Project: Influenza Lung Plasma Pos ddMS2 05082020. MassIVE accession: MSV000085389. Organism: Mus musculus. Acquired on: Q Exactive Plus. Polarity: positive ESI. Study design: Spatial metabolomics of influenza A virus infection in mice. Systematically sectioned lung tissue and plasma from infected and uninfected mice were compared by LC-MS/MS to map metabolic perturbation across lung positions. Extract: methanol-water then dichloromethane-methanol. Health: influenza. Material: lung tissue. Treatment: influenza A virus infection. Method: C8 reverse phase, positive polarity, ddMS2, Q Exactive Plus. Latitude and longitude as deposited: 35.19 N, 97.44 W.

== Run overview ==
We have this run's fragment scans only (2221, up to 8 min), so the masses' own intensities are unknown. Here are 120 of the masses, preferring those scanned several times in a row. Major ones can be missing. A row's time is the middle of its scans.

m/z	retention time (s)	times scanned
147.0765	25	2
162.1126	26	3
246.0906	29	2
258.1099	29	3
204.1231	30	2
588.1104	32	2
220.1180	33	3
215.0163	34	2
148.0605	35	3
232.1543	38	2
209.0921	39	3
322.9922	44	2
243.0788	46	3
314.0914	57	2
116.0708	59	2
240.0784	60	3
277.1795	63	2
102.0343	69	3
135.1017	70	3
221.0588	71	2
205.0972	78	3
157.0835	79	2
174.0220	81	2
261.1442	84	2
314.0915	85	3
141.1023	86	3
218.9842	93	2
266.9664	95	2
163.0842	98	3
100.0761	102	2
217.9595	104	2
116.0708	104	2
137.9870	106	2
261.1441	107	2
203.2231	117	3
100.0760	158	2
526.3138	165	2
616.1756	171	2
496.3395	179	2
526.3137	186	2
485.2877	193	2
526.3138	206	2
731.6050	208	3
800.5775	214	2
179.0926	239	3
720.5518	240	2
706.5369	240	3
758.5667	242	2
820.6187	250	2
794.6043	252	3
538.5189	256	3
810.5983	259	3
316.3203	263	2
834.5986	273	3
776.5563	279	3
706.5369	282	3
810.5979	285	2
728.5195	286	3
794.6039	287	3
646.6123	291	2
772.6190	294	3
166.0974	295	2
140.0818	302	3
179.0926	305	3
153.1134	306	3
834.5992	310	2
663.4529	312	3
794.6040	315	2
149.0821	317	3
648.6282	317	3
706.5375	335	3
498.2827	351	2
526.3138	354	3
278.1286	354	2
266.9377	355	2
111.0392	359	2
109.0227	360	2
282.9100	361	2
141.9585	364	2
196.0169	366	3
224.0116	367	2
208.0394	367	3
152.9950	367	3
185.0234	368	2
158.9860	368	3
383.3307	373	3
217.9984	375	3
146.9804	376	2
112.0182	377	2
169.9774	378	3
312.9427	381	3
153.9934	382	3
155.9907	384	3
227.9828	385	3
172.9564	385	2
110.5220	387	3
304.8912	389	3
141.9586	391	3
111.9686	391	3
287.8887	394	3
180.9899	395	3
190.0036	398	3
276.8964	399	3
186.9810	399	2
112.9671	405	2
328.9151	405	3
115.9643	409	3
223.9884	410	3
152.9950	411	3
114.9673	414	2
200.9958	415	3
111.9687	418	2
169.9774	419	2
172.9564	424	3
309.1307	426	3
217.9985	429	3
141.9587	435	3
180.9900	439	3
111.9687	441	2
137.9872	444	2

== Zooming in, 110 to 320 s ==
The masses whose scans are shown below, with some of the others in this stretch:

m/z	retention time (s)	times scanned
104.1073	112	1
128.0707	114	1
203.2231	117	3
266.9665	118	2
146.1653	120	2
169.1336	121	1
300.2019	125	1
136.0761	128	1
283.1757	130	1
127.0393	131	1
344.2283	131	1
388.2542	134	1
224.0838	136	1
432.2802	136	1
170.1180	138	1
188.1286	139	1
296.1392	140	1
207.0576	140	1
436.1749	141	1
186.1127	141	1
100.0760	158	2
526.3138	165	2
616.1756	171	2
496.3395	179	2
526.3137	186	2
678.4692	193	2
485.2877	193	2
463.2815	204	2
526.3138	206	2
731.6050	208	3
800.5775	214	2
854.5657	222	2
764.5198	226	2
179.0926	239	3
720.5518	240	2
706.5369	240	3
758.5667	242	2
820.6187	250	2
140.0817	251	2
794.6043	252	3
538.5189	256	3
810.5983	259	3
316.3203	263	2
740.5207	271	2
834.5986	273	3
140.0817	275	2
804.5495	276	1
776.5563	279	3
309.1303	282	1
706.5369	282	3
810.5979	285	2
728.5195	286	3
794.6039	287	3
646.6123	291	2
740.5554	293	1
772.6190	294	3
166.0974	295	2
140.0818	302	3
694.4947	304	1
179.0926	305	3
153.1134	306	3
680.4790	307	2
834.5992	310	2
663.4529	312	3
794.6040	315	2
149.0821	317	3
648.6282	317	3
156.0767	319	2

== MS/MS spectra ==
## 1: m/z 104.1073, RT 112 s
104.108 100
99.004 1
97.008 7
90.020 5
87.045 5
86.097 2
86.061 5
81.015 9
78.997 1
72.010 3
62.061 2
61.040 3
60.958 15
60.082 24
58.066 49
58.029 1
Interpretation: The ion is C5H14NO+. Likely class: Organonitrogen compounds.
Fragment ions:
- 58.066: C3H8N+
- 60.082: C3H10N+
- 62.061: C2H8NO+
- 86.097: C5H12N+
- 104.108: C5H14NO+ precursor

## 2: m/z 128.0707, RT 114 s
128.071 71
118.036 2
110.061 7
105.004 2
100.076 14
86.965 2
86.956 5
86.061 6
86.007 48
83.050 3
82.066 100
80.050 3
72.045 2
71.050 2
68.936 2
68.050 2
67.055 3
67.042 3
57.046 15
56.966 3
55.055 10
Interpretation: The ion is C6H10NO2+.
Fragment ions:
- 55.055: C4H7+
- 82.066: C5H8N+
- 86.061: C4H8NO+
- 100.076: C5H10NO+
- 110.061: C6H8NO+
- 128.071: C6H10NO2+ precursor

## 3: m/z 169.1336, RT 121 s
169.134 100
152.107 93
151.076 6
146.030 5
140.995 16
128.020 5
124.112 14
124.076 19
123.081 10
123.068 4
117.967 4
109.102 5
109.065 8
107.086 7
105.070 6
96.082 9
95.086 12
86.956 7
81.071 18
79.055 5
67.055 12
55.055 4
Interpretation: Tentative composition C9H17N2O+.
Fragment ions:
- 55.055: C4H7+
- 67.055: C5H7+
- 79.055: C6H7+
- 81.071: C6H9+
- 95.086: C7H11+
- 96.082: C6H10N+
- 105.070: C8H9+
- 107.086: C8H11+
- 109.065: C7H9O+
- 109.102: C8H13+
- 123.081: C8H11O+
- 124.076: C7H10NO+
- 124.112: C8H14N+
- 152.107: C9H14NO+
- 169.134: C9H17N2O+ precursor

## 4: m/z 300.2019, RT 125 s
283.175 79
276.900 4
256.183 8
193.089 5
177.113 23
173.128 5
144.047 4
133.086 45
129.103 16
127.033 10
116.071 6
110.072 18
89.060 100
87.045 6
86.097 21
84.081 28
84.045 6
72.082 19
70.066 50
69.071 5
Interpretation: The ion is C12H30NO7+.
Fragment ions:
- 69.071: C5H9+
- 87.045: C4H7O2+
- 89.060: C4H9O2+
- 133.086: C6H13O3+

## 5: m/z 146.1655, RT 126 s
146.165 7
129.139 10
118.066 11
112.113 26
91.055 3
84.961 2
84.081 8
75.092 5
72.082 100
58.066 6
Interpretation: Level 2: spermidine | C7H19N3 | [M+H]+ | NCCCCNCCCN.
Fragment ions:
- 58.066: C3H8N+
- 72.082: C4H10N+ (piece *CCCCN)
- 75.092: C3H11N2+
- 129.139: C7H17N2+
- 146.165: C7H20N3+ precursor

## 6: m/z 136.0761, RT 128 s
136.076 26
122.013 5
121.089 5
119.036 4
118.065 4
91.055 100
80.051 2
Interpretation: The ion is C8H10NO+. Likely class: Benzene and substituted derivatives.
Fragment ions:
- 91.055: C7H7+
- 136.076: C8H10NO+ precursor

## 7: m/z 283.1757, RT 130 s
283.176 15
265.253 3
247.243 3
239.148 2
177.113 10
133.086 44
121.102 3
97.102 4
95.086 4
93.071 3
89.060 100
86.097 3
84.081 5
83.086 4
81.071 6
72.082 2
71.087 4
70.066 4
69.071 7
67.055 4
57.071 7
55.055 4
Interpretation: [M+H]+ of C12H26O7. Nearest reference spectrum Hexaethylene glycol, OCCOCCOCCOCCOCCOCCO; the fit is partial, so an isomer is as likely.
Fragment ions:
- 89.060: C4H9O2+
- 133.086: C6H13O3+
- 177.113: C8H17O4+
- 283.176: C12H27O7+ precursor

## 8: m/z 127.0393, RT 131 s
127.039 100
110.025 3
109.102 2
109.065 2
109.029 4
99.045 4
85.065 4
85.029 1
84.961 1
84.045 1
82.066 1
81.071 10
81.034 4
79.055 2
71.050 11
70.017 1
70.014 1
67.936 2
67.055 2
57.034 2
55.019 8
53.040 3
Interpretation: The ion is C6H7O3+.
Fragment ions:
- 53.040: C4H5+
- 55.019: C3H3O+
- 57.034: C3H5O+
- 71.050: C4H7O+
- 81.034: C5H5O+
- 85.029: C4H5O2+
- 99.045: C5H7O2+
- 109.029: C6H5O2+
- 127.039: C6H7O3+ precursor

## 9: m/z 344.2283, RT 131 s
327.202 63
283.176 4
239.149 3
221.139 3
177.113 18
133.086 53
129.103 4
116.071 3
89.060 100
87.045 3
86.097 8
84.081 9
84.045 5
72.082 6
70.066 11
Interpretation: heptaethylene glycol, OCCOCCOCCOCCOCCOCCOCCO; C14H30O8, [M+NH4]+. No standard was run.
Structure candidates for C14H30O8 [M+NH4]+, most likely first:
- 94% heptaethylene glycol, OCCOCCOCCOCCOCCOCCOCCO
- 6% something else
Fragment ions:
- 89.060: C4H9O2+ (piece *CCOCCO)
- 133.086: C6H13O3+ (piece *CCOCCOCCO)
- 177.113: C8H17O4+ (piece *CCOCCOCCOCCO)

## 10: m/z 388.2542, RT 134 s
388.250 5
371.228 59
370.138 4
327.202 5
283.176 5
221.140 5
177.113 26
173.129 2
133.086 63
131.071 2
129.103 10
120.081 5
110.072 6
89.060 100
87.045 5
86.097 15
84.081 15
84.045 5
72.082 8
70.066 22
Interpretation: The ion is C16H38NO9+.
Fragment ions:
- 87.045: C4H7O2+
- 89.060: C4H9O2+
- 133.086: C6H13O3+
- 177.113: C8H17O4+
- 283.176: C12H27O7+
- 327.202: C14H31O8+

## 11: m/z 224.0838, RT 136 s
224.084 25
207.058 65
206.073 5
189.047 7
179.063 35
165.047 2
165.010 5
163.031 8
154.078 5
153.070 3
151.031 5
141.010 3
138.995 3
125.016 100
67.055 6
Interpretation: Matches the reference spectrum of Norketamine. Formula C12H14ClNO, ion [M+H]+, structure c1(C2(N)CCCCC2=O)ccccc1Cl.
Fragment ions:
- 67.055: C5H7+
- 125.016: C7H6Cl+ chlorobenzyl
- 138.995: C7H4ClO+
- 141.010: C7H6ClO+
- 151.031: C9H8Cl+
- 163.031: C10H8Cl+
- 165.010: C9H6ClO+
- 165.047: C10H10Cl+
- 179.063: C11H12Cl+
- 189.047: C12H10Cl+
- 206.073: C12H13ClN+
- 207.058: C12H12ClO+
- 224.084: C12H15ClNO+ precursor

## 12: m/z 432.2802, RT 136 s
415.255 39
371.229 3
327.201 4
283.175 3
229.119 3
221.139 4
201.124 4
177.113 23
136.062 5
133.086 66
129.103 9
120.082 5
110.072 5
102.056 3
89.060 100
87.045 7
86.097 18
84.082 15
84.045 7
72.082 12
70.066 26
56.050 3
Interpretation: The ion is C18H42NO10+.
Fragment ions:
- 87.045: C4H7O2+
- 89.060: C4H9O2+
- 133.086: C6H13O3+
- 177.113: C8H17O4+
- 415.255: C18H39O10+

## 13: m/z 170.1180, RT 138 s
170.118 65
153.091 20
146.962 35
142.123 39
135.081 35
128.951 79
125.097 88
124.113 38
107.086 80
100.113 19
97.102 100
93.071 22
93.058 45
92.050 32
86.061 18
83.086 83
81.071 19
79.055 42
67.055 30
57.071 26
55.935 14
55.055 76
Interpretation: The ion is C9H16NO2+.
Fragment ions:
- 55.055: C4H7+
- 57.071: C4H9+
- 67.055: C5H7+
- 79.055: C6H7+
- 81.071: C6H9+
- 83.086: C6H11+
- 86.061: C4H8NO+
- 92.050: C6H6N+
- 93.058: C6H7N+•
- 93.071: C7H9+
- 97.102: C7H13+
- 100.113: C6H14N+
- 107.086: C8H11+
- 124.113: C8H14N+
- 125.097: C8H13O+
- 135.081: C9H11O+
- 142.123: C8H16NO+
- 153.091: C9H13O2+
- 170.118: C9H16NO2+ precursor

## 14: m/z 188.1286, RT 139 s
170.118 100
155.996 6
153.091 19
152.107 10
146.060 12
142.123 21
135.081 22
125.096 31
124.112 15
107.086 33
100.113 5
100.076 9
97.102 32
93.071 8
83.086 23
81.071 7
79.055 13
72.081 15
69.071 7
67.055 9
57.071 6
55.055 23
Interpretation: Tentatively 9-amino-9-oxononanoic acid, NC(=O)CCCCCCCC(=O)O (C9H17NO3, [M+H]+).
Structure candidates for C9H17NO3 [M+H]+, most likely first:
- 51% 9-amino-9-oxononanoic acid, NC(=O)CCCCCCCC(=O)O
- 7% 8-amino-7-oxononanoic acid, CC(N)C(=O)CCCCCC(=O)O
- 5% 8-amino-2-methyl-8-oxooctanoic acid, CC(CCCCCC(N)=O)C(=O)O
- 37% something else
Fragment ions:
- 55.055: C4H7+
- 57.071: C4H9+
- 67.055: C5H7+
- 69.071: C5H9+
- 72.081: C4H10N+
- 79.055: C6H7+
- 81.071: C6H9+
- 83.086: C6H11+
- 93.071: C7H9+
- 97.102: C7H13+
- 100.076: C5H10NO+
- 100.113: C6H14N+
- 107.086: C8H11+
- 124.112: C8H14N+
- 125.096: C8H13O+
- 135.081: C9H11O+
- 142.123: C8H16NO+
- 152.107: C9H14NO+
- 153.091: C9H13O2+
- 170.118: C9H16NO2+

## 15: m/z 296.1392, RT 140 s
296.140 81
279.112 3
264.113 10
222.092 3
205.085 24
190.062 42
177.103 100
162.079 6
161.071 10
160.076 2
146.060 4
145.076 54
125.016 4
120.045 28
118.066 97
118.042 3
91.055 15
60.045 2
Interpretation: Tentative composition C17H18N3O2+. This ion alone may not settle the call.
Fragment ions:
- 91.055: C7H7+
- 118.066: C8H8N+
- 120.045: C7H6NO+
- 145.076: C9H9N2+
- 161.071: C9H9N2O+
- 177.103: C10H13N2O+
- 190.062: C9H8N3O2+
- 205.085: C10H11N3O2+•
- 296.140: C17H18N3O2+ precursor

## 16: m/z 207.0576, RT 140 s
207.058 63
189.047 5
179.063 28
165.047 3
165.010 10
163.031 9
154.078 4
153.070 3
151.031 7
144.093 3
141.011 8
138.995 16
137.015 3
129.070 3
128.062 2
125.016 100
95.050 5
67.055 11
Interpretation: The ion is C12H12ClO+.
Structure candidates, most likely first:
- 22% 2-(2-chlorophenyl)-2-hydroxycyclohexan-1-one, O=C1CCCCC1(O)c1ccccc1Cl as [M+H-H2O]+
- 4% 2-(4-chlorophenyl)cyclohex-2-en-1-one, O=C1CCCC=C1c1ccc(Cl)cc1 as [M+H]+
- 4% 2-[(2-chlorophenyl)methylidene]cyclopentan-1-one, O=C1CCCC1=Cc1ccccc1Cl as [M+H]+
- 70% something else
Fragment ions:
- 67.055: C5H7+
- 95.050: C6H7O+
- 125.016: C7H6Cl+
- 138.995: C7H4ClO+
- 141.011: C7H6ClO+
- 151.031: C9H8Cl+
- 163.031: C10H8Cl+
- 165.010: C9H6ClO+
- 179.063: C11H12Cl+
- 189.047: C12H10Cl+
- 207.058: C12H12ClO+ precursor

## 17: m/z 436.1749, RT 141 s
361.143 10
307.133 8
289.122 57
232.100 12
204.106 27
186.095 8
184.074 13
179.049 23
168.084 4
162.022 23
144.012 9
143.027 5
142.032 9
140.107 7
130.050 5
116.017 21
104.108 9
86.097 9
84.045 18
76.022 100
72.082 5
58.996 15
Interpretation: Ion C17H30N3O8S+, likely [M+H]+ of C17H29N3O8S; structure open.
Fragment ions:
- 58.996: C2H3S+
- 72.082: C4H10N+
- 76.022: C2H6NS+
- 84.045: C4H6NO+
- 86.097: C5H12N+
- 104.108: C5H14NO+
- 116.017: C4H6NOS+
- 130.050: C5H8NO3+
- 140.107: C8H14NO+
- 142.032: C6H8NOS+
- 143.027: C5H7N2OS+
- 144.012: C5H6NO2S+
- 162.022: C5H8NO3S+
- 168.084: C9H14NS+
- 179.049: C5H11N2O3S+
- 186.095: C9H16NOS+
- 204.106: C9H18NO2S+
- 307.133: C12H23N2O5S+
- 361.143: C15H25N2O6S+

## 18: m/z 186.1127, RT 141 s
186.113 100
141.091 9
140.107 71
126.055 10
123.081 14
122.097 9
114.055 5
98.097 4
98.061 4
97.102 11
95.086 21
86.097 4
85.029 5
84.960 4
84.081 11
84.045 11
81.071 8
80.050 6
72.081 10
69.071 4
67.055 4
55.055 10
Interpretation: Tentative composition C9H16NO3+.
Fragment ions:
- 55.055: C4H7+
- 67.055: C5H7+
- 69.071: C5H9+
- 72.081: C4H10N+
- 80.050: C5H6N+
- 81.071: C6H9+
- 84.045: C4H6NO+
- 84.081: C5H10N+
- 85.029: C4H5O2+
- 86.097: C5H12N+
- 95.086: C7H11+
- 97.102: C7H13+
- 98.061: C5H8NO+
- 98.097: C6H12N+
- 114.055: C5H8NO2+
- 122.097: C8H12N+
- 123.081: C8H11O+
- 126.055: C6H8NO2+
- 140.107: C8H14NO+
- 141.091: C8H13O2+
- 186.113: C9H16NO3+ precursor

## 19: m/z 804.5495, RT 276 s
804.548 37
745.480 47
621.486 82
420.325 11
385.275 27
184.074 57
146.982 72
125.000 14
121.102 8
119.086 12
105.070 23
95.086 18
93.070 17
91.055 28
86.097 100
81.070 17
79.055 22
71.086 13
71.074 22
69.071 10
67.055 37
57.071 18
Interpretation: Ion C44H80NNaO8P+, likely [M+Na]+ of C44H80NO8P; structure open.
Fragment ions:
- 57.071: C4H9+
- 67.055: C5H7+
- 69.071: C5H9+
- 71.086: C5H11+
- 79.055: C6H7+
- 81.070: C6H9+
- 86.097: C5H12N+
- 91.055: C7H7+
- 93.070: C7H9+
- 95.086: C7H11+
- 105.070: C8H9+
- 119.086: C9H11+
- 121.102: C9H13+
- 146.982: C2H5NaO4P+
- 385.275: C25H37O3+
- 745.480: C41H71NaO8P+
- 804.548: C44H80NNaO8P+ precursor

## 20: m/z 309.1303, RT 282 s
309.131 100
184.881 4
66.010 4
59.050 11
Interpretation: Tentative composition C14H22NaO6+. This scan alone may not settle the call.
Fragment ions:
- 59.050: C3H7O+
- 66.010: C4H2O+•
- 309.131: C14H22NaO6+ precursor

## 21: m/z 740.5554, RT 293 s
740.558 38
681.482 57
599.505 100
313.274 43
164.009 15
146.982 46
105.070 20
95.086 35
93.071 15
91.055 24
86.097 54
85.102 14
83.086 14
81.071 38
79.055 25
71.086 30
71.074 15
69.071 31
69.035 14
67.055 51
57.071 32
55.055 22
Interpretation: Ion C40H80NNaO7P+, likely [M+Na]+ of C40H80NO7P; structure open.
Fragment ions:
- 55.055: C4H7+
- 57.071: C4H9+
- 67.055: C5H7+
- 69.035: C4H5O+
- 69.071: C5H9+
- 71.086: C5H11+
- 79.055: C6H7+
- 81.071: C6H9+
- 83.086: C6H11+
- 85.102: C6H13+
- 86.097: C5H12N+
- 91.055: C7H7+
- 93.071: C7H9+
- 95.086: C7H11+
- 105.070: C8H9+
- 146.982: C2H5NaO4P+
- 164.009: C2H8NNaO4P+
- 740.558: C40H80NNaO7P+ precursor

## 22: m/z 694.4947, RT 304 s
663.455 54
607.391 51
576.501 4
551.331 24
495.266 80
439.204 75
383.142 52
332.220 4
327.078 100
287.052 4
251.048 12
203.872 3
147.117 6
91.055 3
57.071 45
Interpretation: Precursor loses CH5N to 663.455. Fragments with one fitting formula: 147.117 C11H15+, 57.071 C4H9+.

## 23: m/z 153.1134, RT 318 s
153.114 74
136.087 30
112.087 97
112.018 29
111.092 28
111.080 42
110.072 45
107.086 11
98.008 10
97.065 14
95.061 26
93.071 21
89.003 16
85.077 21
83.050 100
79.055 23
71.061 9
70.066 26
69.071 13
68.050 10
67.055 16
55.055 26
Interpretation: The ion is C7H13N4+.
Fragment ions:
- 55.055: C4H7+
- 67.055: C5H7+
- 68.050: C4H6N+
- 69.071: C5H9+
- 70.066: C4H8N+
- 71.061: C3H7N2+
- 85.077: C4H9N2+
- 95.061: C5H7N2+
- 110.072: C5H8N3+
- 111.092: C6H11N2+
- 112.087: C5H10N3+
- 136.087: C7H10N3+
- 153.114: C7H13N4+ precursor

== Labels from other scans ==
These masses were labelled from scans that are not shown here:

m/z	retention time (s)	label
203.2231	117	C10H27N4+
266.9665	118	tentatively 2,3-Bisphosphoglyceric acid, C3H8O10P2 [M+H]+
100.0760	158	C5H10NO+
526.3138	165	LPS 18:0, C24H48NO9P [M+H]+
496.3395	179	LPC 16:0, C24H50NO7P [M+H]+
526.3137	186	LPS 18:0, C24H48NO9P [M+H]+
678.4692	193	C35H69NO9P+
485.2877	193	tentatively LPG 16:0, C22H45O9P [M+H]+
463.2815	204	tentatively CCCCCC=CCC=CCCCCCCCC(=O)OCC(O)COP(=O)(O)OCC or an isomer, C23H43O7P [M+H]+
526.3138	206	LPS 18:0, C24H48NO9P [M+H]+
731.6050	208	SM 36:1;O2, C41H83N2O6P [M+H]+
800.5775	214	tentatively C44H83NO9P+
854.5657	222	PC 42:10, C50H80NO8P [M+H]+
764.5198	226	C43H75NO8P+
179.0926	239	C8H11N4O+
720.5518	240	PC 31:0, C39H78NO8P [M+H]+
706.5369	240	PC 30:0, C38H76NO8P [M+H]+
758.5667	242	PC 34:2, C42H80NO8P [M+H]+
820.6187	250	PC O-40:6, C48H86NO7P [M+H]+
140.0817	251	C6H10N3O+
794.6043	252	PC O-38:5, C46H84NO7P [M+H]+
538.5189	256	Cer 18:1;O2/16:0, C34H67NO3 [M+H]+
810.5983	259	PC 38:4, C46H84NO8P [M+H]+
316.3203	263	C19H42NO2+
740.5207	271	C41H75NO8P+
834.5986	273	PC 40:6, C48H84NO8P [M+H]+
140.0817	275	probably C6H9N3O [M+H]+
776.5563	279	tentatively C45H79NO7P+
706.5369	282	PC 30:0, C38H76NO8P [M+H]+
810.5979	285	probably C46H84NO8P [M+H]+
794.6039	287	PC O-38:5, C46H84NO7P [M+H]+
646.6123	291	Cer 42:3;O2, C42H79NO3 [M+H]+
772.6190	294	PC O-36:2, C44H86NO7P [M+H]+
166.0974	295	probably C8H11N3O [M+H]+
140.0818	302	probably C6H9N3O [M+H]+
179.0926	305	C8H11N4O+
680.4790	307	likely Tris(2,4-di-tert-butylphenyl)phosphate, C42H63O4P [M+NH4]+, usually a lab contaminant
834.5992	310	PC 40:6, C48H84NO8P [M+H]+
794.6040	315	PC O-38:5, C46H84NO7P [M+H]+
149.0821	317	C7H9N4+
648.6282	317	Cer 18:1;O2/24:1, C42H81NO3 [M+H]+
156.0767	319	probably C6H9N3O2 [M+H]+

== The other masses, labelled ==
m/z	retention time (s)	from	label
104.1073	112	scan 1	C5H14NO+
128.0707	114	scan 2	C6H10NO2+
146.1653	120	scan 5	putatively spermidine, C7H19N3 [M+H]+
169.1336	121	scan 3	tentatively C9H17N2O+
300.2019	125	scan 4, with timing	probably [M+NH4]+ of the molecule that gives 283.1757 (tentatively Hexaethylene glycol or an isomer), usually a lab contaminant
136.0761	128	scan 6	C8H10NO+
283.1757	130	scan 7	tentatively Hexaethylene glycol or an isomer, C12H26O7 [M+H]+, usually a lab contaminant
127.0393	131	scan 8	C6H7O3+
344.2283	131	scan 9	heptaethylene glycol, C14H30O8 [M+NH4]+, usually a lab contaminant
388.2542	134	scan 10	C16H38NO9+
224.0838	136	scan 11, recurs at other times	putatively Norketamine, C12H14ClNO [M+H]+ (perhaps background, or a peak's tail)
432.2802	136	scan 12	C18H42NO10+
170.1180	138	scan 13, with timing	probably [M+H-H2O]+ of the molecule that gives 188.1286 (tentatively 9-amino-9-oxononanoic acid)
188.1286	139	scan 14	tentatively 9-amino-9-oxononanoic acid, C9H17NO3 [M+H]+
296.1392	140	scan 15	tentatively C17H18N3O2+
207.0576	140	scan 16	C12H12ClO+
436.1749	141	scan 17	probably C17H29N3O8S [M+H]+
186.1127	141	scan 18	tentatively C9H16NO3+
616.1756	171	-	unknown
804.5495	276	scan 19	probably C44H80NO8P [M+Na]+
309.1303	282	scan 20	tentatively C14H22NaO6+
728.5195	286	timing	probably [M+Na]+ of the molecule that gives 706.5369 (PC 30:0)
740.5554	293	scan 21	probably C40H80NO7P [M+Na]+
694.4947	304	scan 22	unknown
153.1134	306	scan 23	C7H13N4+
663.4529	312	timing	probably [M+H]+ of the molecule that gives 680.4790 (likely Tris(2,4-di-tert-butylphenyl)phosphate), usually a lab contaminant

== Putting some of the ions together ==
- At 130 s, 2 masses probably come from one molecule, tentatively Hexaethylene glycol or an isomer (C12H26O7), usually a lab contaminant: 283.1757 [M+H]+ and 300.2019 [M+NH4]+.
- At 139 s, 2 masses probably come from one molecule, tentatively 9-amino-9-oxononanoic acid (C9H17NO3): 188.1286 [M+H]+ and 170.1180 [M+H-H2O]+.
- At 282 s, 2 masses probably come from one molecule, PC 30:0 (C38H76NO8P): 706.5369 [M+H]+ and 728.5195 [M+Na]+.
- At 307 s, 2 masses probably come from one molecule, likely Tris(2,4-di-tert-butylphenyl)phosphate (C42H63O4P), usually a lab contaminant: 680.4790 [M+NH4]+ and 663.4529 [M+H]+.